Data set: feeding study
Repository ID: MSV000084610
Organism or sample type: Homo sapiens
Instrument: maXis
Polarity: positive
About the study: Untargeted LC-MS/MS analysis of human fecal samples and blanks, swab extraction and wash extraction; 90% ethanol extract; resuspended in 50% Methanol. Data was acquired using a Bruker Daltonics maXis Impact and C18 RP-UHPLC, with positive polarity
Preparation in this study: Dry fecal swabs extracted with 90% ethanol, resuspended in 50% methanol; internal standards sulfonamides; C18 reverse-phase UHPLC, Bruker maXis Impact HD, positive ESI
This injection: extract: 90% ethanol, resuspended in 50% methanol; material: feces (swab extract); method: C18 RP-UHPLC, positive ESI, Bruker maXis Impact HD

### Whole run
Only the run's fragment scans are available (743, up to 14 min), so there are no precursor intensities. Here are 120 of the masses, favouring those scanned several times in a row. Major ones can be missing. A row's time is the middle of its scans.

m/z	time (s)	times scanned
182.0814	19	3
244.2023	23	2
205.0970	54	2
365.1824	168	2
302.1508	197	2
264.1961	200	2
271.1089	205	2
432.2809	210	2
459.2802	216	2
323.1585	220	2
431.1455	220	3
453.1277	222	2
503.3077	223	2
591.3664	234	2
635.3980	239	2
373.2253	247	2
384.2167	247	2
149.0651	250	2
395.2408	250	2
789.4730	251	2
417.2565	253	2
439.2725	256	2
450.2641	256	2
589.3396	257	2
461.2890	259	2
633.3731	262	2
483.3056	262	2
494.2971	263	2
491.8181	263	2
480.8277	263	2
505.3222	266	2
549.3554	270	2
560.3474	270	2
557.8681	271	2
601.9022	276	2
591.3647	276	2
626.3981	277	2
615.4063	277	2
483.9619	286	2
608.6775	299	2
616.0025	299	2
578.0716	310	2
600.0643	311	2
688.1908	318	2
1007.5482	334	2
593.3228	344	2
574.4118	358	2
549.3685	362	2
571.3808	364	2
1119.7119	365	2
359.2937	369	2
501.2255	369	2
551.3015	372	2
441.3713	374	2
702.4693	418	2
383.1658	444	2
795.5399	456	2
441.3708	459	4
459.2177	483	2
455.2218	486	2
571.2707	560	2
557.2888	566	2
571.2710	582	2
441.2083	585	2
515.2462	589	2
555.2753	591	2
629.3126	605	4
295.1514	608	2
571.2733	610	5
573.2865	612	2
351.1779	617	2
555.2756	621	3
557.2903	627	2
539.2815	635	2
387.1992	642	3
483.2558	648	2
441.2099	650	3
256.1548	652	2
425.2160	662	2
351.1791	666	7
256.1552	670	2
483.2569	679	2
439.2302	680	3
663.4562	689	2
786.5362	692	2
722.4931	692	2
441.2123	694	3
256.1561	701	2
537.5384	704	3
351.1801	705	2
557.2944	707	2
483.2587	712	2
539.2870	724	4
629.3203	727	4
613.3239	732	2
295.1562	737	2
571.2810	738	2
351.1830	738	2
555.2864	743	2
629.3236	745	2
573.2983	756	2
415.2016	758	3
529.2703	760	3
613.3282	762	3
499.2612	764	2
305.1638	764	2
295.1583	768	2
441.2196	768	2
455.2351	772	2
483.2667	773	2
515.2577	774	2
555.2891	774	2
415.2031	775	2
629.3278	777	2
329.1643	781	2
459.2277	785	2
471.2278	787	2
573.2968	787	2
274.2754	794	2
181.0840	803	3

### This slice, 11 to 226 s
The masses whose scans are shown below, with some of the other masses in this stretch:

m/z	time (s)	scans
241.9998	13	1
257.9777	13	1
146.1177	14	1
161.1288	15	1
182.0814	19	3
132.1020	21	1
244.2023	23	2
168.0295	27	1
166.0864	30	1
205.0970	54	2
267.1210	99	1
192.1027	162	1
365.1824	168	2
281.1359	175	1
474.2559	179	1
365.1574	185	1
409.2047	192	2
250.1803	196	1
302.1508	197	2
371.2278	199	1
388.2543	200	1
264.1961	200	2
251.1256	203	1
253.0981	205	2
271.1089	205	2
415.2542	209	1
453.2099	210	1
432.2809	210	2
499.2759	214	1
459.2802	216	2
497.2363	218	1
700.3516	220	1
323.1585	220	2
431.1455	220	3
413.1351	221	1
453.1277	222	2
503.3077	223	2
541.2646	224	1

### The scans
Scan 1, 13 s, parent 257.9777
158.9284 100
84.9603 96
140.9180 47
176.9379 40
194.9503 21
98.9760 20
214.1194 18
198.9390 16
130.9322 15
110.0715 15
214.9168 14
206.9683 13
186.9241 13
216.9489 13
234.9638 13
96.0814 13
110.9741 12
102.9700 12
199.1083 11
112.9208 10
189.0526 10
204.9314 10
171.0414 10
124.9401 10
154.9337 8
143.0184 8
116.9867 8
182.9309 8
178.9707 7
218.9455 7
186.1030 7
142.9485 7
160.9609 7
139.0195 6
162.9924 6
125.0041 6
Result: Likely inorganic or metal-containing ion. (p = 0.80)

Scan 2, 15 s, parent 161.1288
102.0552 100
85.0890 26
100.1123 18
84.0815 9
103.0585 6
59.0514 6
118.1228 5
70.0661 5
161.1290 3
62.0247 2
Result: Composition C7H17N2O2+; not identified further. (p = 1.00). Class: Organonitrogen compounds.
Fragment ions: 161.1290 C7H17N2O2+ (precursor); 118.1228 C6H16NO+ loss of HNCO; 102.0552 C4H8NO2+ loss of C3H9N; 100.1123 C6H14N+ loss of CH3NO2; 84.0815 C5H10N+ loss of C2H7NO2; 70.0661 C4H8N+ loss of C3H9NO2

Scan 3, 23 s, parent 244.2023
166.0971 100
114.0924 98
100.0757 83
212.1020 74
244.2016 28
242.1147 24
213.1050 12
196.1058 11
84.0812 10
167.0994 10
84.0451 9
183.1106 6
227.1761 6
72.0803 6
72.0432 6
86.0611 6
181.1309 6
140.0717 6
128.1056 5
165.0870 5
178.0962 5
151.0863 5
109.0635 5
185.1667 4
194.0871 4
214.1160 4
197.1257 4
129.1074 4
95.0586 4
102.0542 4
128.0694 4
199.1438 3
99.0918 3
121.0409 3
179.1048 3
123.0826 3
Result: Composition C12H26N3O2+; not identified further. Much of the strong signal is not assigned to this ion.

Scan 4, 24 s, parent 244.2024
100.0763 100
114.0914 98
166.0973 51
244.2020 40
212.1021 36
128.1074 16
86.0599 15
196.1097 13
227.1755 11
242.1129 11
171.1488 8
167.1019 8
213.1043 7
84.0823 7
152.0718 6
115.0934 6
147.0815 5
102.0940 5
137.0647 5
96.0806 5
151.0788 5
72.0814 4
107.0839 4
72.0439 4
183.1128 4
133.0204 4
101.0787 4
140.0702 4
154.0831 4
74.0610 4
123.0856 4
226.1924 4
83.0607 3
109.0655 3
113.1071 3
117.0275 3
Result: Composition C12H26N3O2+; not identified further. (p = 0.99).
Fragment ions: 244.2020 C12H26N3O2+ (precursor); 227.1755 C12H23N2O2+ loss of NH3; 171.1488 C9H19N2O+ loss of C3H7NO; 128.1074 C7H14NO+; 114.0914 C6H12NO+; 107.0839 C8H11+; 100.0763 C5H10NO+; 96.0806 C6H10N+; 86.0599 C4H8NO+; 84.0823 C5H10N+; 72.0814 C4H10N+; 72.0439 C3H6NO+

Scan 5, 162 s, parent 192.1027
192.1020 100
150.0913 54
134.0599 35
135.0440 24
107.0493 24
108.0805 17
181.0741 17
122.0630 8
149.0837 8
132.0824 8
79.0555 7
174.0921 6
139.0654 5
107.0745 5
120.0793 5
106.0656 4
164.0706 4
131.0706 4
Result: Composition C11H14NO2+; not identified further. (p = 1.00).
Fragment ions: 192.1020 C11H14NO2+ (precursor); 174.0921 C11H12NO+ loss of H2O; 164.0706 C9H10NO2+ loss of C2H4; 150.0913 C9H12NO+ loss of C2H2O; 135.0440 C8H7O2+ loss of C3H7N; 134.0599 C8H8NO+ loss of C3H6O; 132.0824 C9H10N+ loss of C2H4O2; 120.0793 C8H10N+ loss of C3H4O2; 108.0805 C7H10N+ loss of C4H4O2; 107.0493 C7H7O+ loss of C4H7NO; 106.0656 C7H8N+ loss of C4H6O2; 79.0555 C6H7+

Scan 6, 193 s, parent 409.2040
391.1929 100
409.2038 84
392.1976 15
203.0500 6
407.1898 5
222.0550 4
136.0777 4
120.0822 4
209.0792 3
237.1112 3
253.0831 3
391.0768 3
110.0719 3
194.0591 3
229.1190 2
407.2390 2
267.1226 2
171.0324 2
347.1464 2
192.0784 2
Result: Ion formula probably C19H29N4O6+. A better scan would help confirm this.

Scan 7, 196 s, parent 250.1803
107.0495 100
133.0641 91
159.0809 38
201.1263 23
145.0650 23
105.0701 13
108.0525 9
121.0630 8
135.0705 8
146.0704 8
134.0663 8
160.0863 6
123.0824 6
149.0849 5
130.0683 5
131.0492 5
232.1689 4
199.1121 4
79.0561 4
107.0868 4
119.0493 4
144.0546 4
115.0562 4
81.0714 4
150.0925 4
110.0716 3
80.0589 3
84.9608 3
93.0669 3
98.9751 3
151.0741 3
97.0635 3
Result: Level 2: N,O-Didesvenlafaxine | C15H23NO2 | [M+H]+ | CNCC(c1ccc(O)cc1)C1(O)CCCCC1.
Fragment ions: 201.1263 C14H17O+; 150.0925 C9H12NO+; 133.0641 C9H9O+; 119.0493 C8H7O+; 107.0495 C7H7O+; 105.0701 C8H9+; 81.0714 C6H9+

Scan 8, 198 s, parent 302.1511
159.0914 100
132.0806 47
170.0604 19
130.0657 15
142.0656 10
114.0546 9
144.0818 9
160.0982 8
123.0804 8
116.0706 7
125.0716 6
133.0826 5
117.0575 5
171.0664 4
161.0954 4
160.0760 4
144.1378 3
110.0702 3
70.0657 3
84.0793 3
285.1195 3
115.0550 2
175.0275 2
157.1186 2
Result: Likely trp-pro, NC(Cc1c[nH]c2ccccc12)C(=O)N1CCCC1C(=O)O or a close isomer (C16H19N3O3, [M+H]+). (p = 0.84).
Fragment ions: 170.0604 C11H8NO+; 160.0982 C7H14NO3+; 159.0914 C10H11N2+; 144.0818 C10H10N+; 142.0656 C10H8N+; 132.0806 C9H10N+; 130.0657 C9H8N+; 125.0716 C6H9N2O+; 123.0804 C8H11O+; 116.0706 C5H10NO2+; 114.0546 C5H8NO2+

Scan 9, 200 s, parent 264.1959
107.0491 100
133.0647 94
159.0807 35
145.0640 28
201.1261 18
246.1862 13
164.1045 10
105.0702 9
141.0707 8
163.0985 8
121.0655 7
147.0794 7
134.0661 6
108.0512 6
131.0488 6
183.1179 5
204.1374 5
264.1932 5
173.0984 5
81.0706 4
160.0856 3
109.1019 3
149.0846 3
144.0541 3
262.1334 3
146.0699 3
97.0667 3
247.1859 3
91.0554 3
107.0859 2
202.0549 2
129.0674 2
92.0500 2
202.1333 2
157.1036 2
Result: [M+H]+ of C16H25NO2, probably Desvenlafaxine, CN(C)CC(c1ccc(O)cc1)C1(O)CCCCC1. (p = 0.85).
Possible structures for C16H25NO2 [M+H]+ (probability): Desvenlafaxine, CN(C)CC(c1ccc(O)cc1)C1(O)CCCCC1: 85%; other: 15%
Fragment ions: 264.1932 C16H26NO2+ (precursor); 246.1862 C16H24NO+ loss of H2O; 204.1374 C13H18NO+ loss of C3H8O; 201.1261 C14H17O+; 183.1179 C14H15+; 147.0794 C10H11O+; 145.0640 C10H9O+; 141.0707 C11H9+; 133.0647 C9H9O+; 131.0488 C9H7O+; 121.0655 C8H9O+; 107.0491 C7H7O+; 105.0702 C8H9+; 81.0706 C6H9+

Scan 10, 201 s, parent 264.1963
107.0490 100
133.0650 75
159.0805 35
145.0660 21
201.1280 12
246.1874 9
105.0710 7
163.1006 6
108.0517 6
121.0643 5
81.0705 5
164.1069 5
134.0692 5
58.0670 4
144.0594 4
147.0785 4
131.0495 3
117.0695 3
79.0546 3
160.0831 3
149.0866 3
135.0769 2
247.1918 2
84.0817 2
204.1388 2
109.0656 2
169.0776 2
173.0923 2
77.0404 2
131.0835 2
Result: Composition C16H26NO2+; not identified further. (p = 1.00).
Fragment ions: 246.1874 C16H24NO+ loss of H2O; 201.1280 C14H17O+; 164.1069 C10H14NO+; 145.0660 C10H9O+; 133.0650 C9H9O+; 121.0643 C8H9O+; 107.0490 C7H7O+; 105.0710 C8H9+; 81.0705 C6H9+

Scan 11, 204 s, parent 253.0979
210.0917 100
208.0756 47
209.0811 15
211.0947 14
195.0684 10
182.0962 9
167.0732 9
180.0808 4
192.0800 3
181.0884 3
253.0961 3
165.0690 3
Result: [M+H]+, C15H12N2O2, NC(=O)N1c2ccccc2C=Cc2cc(O)ccc21, 2-Hydroxycarbamazepine [level 2] The isomer 3-Hydroxycarbamazepine (NC(=O)N1c2ccccc2C=Cc2ccc(O)cc21) fits about as well.
Fragment ions: 253.0961 C15H13N2O2+ (precursor); 210.0917 C14H12NO+ loss of HNCO; 208.0756 C14H10NO+ loss of CH3NO; 192.0800 C14H10N+ loss of CH3NO2; 182.0962 C13H12N+ loss of C2HNO2; 180.0808 C13H10N+ loss of C2H3NO2; 165.0690 C13H9+ loss of C2H4N2O2

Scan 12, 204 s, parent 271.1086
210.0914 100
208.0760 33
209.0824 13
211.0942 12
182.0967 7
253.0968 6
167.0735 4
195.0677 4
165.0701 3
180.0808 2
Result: Likely formula C15H14N2O3 ([M+H]+, ion C15H15N2O3+). (p = 0.99).
Possible structures for C15H14N2O3 [M+H]+ (probability): 10,11-Dihydro-10,11-dihydroxycarbamazepine, NC(=O)N1c2ccccc2C(O)C(O)c2ccccc21: 11%; other: 89%
Fragment ions: 253.0968 C15H13N2O2+ loss of H2O; 210.0914 C14H12NO+ loss of CH3NO2; 208.0760 C14H10NO+ loss of CH5NO2; 182.0967 C13H12N+ loss of C2H3NO3

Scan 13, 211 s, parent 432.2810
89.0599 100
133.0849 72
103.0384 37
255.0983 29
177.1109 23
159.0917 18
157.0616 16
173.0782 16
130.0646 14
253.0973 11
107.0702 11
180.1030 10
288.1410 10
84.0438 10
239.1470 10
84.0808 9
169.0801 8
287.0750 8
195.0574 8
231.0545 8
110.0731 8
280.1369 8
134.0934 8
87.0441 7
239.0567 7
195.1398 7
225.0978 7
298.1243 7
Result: Tentatively Nonaethylene glycol, OCCOCCOCCOCCOCCOCCOCCOCCOCCO (C18H38O10, [M+NH4]+). This ion alone may not settle the call. (p = 0.57).
Fragment ions: 239.1470 C10H23O6+; 225.0978 C8H17O7+; 195.1398 C12H19O2+; 180.1030 C10H14NO2+; 177.1109 C8H17O4+; 133.0849 C6H13O3+; 107.0702 C4H11O3+; 103.0384 C4H7O3+; 89.0599 C4H9O2+; 87.0441 C4H7O2+

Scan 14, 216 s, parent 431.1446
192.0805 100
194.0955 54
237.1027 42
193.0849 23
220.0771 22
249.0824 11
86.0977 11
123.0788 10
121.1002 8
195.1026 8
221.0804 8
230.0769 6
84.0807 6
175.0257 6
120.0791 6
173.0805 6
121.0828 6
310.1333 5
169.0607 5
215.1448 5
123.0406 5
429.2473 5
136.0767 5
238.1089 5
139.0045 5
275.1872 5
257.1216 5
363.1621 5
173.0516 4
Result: Ion formula probably C21H23N2O8+. (p = 0.60).
Possible structures for C21H22N2O8 [M+H]+ (probability): NC(=O)N1c2ccccc2CC(OC2OC(C(=O)O)C(O)C(O)C2O)c2ccccc21: 48%; other: 52%
Fragment ions: 237.1027 C15H13N2O+; 220.0771 C15H10NO+; 215.1448 C15H19O+; 195.1026 C11H15O3+; 194.0955 C14H12N+; 192.0805 C14H10N+; 173.0805 C8H13O4+; 169.0607 C7H9N2O3+; 136.0767 C8H10NO+; 123.0788 C8H11O+; 123.0406 C2H7N2O4+; 121.1002 C9H13+; 120.0791 C8H10N+; 86.0977 C5H12N+; 84.0807 C5H10N+

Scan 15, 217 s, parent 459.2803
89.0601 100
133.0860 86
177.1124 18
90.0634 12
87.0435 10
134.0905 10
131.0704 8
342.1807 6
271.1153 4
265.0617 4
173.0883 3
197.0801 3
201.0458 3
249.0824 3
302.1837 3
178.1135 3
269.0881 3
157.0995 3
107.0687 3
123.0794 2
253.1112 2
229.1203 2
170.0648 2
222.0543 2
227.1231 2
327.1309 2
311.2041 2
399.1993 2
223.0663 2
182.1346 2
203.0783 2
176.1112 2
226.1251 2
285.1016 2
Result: [M+H]+ of C20H42O11, probably decaethylene glycol, OCCOCCOCCOCCOCCOCCOCCOCCOCCOCCO. (p = 0.88).
Possible structures for C20H42O11 [M+H]+ (probability): decaethylene glycol, OCCOCCOCCOCCOCCOCCOCCOCCOCCOCCO: 88%; other: 12%
Fragment ions: 177.1124 C8H17O4+ from *CCOCCOCCOCCO; 133.0860 C6H13O3+ from *CCOCCOCCO; 131.0704 C6H11O3+; 89.0601 C4H9O2+ from *CCOCCO; 87.0435 C4H7O2+

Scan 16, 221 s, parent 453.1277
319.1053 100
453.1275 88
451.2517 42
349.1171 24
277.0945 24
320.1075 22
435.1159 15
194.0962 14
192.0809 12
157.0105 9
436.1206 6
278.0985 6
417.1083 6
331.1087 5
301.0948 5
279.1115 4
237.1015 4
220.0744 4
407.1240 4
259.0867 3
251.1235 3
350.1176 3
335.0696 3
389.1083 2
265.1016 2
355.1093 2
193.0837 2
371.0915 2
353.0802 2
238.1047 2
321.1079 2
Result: Neutral losses: H2O to 435.1159, C6H8O6 to 277.0945.

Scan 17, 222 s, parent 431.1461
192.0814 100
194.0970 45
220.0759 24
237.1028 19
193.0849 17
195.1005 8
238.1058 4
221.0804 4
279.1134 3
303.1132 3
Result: Tentatively NC(=O)N1c2ccccc2CC(OC2OC(C(=O)O)C(O)C(O)C2O)c2ccccc21 or a related isomer (C21H22N2O8, [M+H]+). A better scan would help confirm this. (p = 0.58).
Fragment ions: 237.1028 C15H13N2O+; 220.0759 C15H10NO+; 194.0970 C14H12N+; 192.0814 C14H10N+

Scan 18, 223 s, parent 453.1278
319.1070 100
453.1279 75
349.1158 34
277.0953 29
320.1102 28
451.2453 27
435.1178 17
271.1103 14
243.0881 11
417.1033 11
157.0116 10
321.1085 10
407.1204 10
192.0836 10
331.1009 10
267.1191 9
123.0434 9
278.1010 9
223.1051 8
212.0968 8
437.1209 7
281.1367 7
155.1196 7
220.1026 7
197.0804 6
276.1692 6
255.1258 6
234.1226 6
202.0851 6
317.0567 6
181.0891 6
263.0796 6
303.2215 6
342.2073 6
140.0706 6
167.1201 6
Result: Appears at about the same time as scan 17, and together they fit one molecule, C21H22N2O8, as [M+H]+ there and [M+Na]+ here. That would make the ion C21H22N2NaO8+.
Fragment ions: 453.1279 C21H22N2NaO8+ (precursor); 435.1178 C21H20N2NaO7+ loss of H2O; 407.1204 C20H20N2NaO6+ loss of CH2O2; 277.0953 C15H14N2NaO2+; 223.1051 C9H16N2NaO3+; 155.1196 C8H15N2O+; 140.0706 C7H10NO2+

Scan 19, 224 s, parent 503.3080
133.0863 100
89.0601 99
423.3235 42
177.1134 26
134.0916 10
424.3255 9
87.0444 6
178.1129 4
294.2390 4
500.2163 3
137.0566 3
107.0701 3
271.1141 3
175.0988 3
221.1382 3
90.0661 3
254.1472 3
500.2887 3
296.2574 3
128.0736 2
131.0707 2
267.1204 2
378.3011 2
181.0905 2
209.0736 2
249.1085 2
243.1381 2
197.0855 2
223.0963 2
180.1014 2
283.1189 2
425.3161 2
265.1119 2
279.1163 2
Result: [M+H]+ of C22H46O12, probably undecaethylene glycol, OCCOCCOCCOCCOCCOCCOCCOCCOCCOCCOCCO. (p = 0.82).
Possible structures for C22H46O12 [M+H]+ (probability): undecaethylene glycol, OCCOCCOCCOCCOCCOCCOCCOCCOCCOCCOCCO: 82%; other: 18%
Fragment ions: 177.1134 C8H17O4+ from *CCOCCOCCOCCO; 133.0863 C6H13O3+ from *CCOCCOCCO; 89.0601 C4H9O2+ from *CCOCCO; 87.0444 C4H7O2+

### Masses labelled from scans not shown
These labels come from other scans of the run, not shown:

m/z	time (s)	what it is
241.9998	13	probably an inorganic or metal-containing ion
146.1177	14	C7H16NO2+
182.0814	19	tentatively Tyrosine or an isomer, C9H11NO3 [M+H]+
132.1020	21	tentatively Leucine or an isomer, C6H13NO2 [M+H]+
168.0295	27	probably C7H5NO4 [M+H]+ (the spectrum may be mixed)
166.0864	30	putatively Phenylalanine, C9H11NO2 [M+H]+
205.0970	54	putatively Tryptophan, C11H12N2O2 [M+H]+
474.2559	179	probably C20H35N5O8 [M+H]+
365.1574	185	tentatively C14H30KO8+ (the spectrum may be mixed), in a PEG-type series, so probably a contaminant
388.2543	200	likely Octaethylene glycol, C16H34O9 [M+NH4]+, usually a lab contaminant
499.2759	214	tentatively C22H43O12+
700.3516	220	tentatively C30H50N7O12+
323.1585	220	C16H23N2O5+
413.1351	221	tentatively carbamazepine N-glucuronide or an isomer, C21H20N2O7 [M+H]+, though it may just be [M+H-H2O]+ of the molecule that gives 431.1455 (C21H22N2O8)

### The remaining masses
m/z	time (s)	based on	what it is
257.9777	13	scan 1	probably an inorganic or metal-containing ion
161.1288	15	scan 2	C7H17N2O2+
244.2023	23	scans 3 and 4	probably C12H26N3O2+ (the spectrum may be mixed)
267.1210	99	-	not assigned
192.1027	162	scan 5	C11H14NO2+
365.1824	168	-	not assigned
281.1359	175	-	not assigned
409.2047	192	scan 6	tentatively C19H29N4O6+
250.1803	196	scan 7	putatively N,O-Didesvenlafaxine, C15H23NO2 [M+H]+
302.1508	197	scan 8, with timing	likely trp-pro or an isomer, C16H19N3O3 [M+H]+, though it may just be [M+K]+ of the molecule that gives 264.1961 (likely Desvenlafaxine)
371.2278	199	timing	probably [M+H]+ of the molecule that gives 388.2543 (likely Octaethylene glycol), usually a lab contaminant
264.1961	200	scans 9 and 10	likely Desvenlafaxine, C16H25NO2 [M+H]+
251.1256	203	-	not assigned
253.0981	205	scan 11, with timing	putatively 2-Hydroxycarbamazepine or an isomer, C15H12N2O2 [M+H]+, though it may just be [M+H-H2O]+ of the molecule that gives 271.1089 (C15H14N2O3)
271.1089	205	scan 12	probably C15H14N2O3 [M+H]+
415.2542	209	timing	probably [M+H]+ of the molecule that gives 432.2809 (tentatively Nonaethylene glycol), usually a lab contaminant
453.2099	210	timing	probably [M+K]+ of the molecule that gives 432.2809 (tentatively Nonaethylene glycol), usually a lab contaminant
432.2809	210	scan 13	tentatively Nonaethylene glycol, C18H38O10 [M+NH4]+, usually a lab contaminant
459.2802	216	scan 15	likely decaethylene glycol, C20H42O11 [M+H]+, usually a lab contaminant
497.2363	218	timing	probably [M+K]+ of the molecule that gives 459.2802 (likely decaethylene glycol), usually a lab contaminant
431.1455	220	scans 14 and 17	tentatively NC(=O)N1c2ccccc2CC(OC2OC(C(=O)O)C(O)C(O)C2O)c2ccccc21 or an isomer, C21H22N2O8 [M+H]+
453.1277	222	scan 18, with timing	probably [M+Na]+ of the molecule that gives 431.1455 (C21H22N2O8)
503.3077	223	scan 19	likely undecaethylene glycol, C22H46O12 [M+H]+, usually a lab contaminant
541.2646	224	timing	probably [M+K]+ of the molecule that gives 503.3077 (likely undecaethylene glycol), usually a lab contaminant

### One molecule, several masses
- At 200 s, 2 masses probably come from one molecule, likely Octaethylene glycol (C16H34O9), usually a lab contaminant: 388.2543 [M+NH4]+ and 371.2278 [M+H]+.
- At 210 s, 3 masses probably come from one molecule, tentatively Nonaethylene glycol (C18H38O10), usually a lab contaminant: 432.2809 [M+NH4]+, 415.2542 [M+H]+ and 453.2099 [M+K]+.
- At 216 s, 2 masses probably come from one molecule, likely decaethylene glycol (C20H42O11), usually a lab contaminant: 459.2802 [M+H]+ and 497.2363 [M+K]+.
- At 220 s, 2 masses probably come from one molecule, tentatively NC(=O)N1c2ccccc2CC(OC2OC(C(=O)O)C(O)C(O)C2O)c2ccccc21 or an isomer (C21H22N2O8): 431.1455 [M+H]+ and 453.1277 [M+Na]+.
- At 223 s, 2 masses probably come from one molecule, likely undecaethylene glycol (C22H46O12), usually a lab contaminant: 503.3077 [M+H]+ and 541.2646 [M+K]+.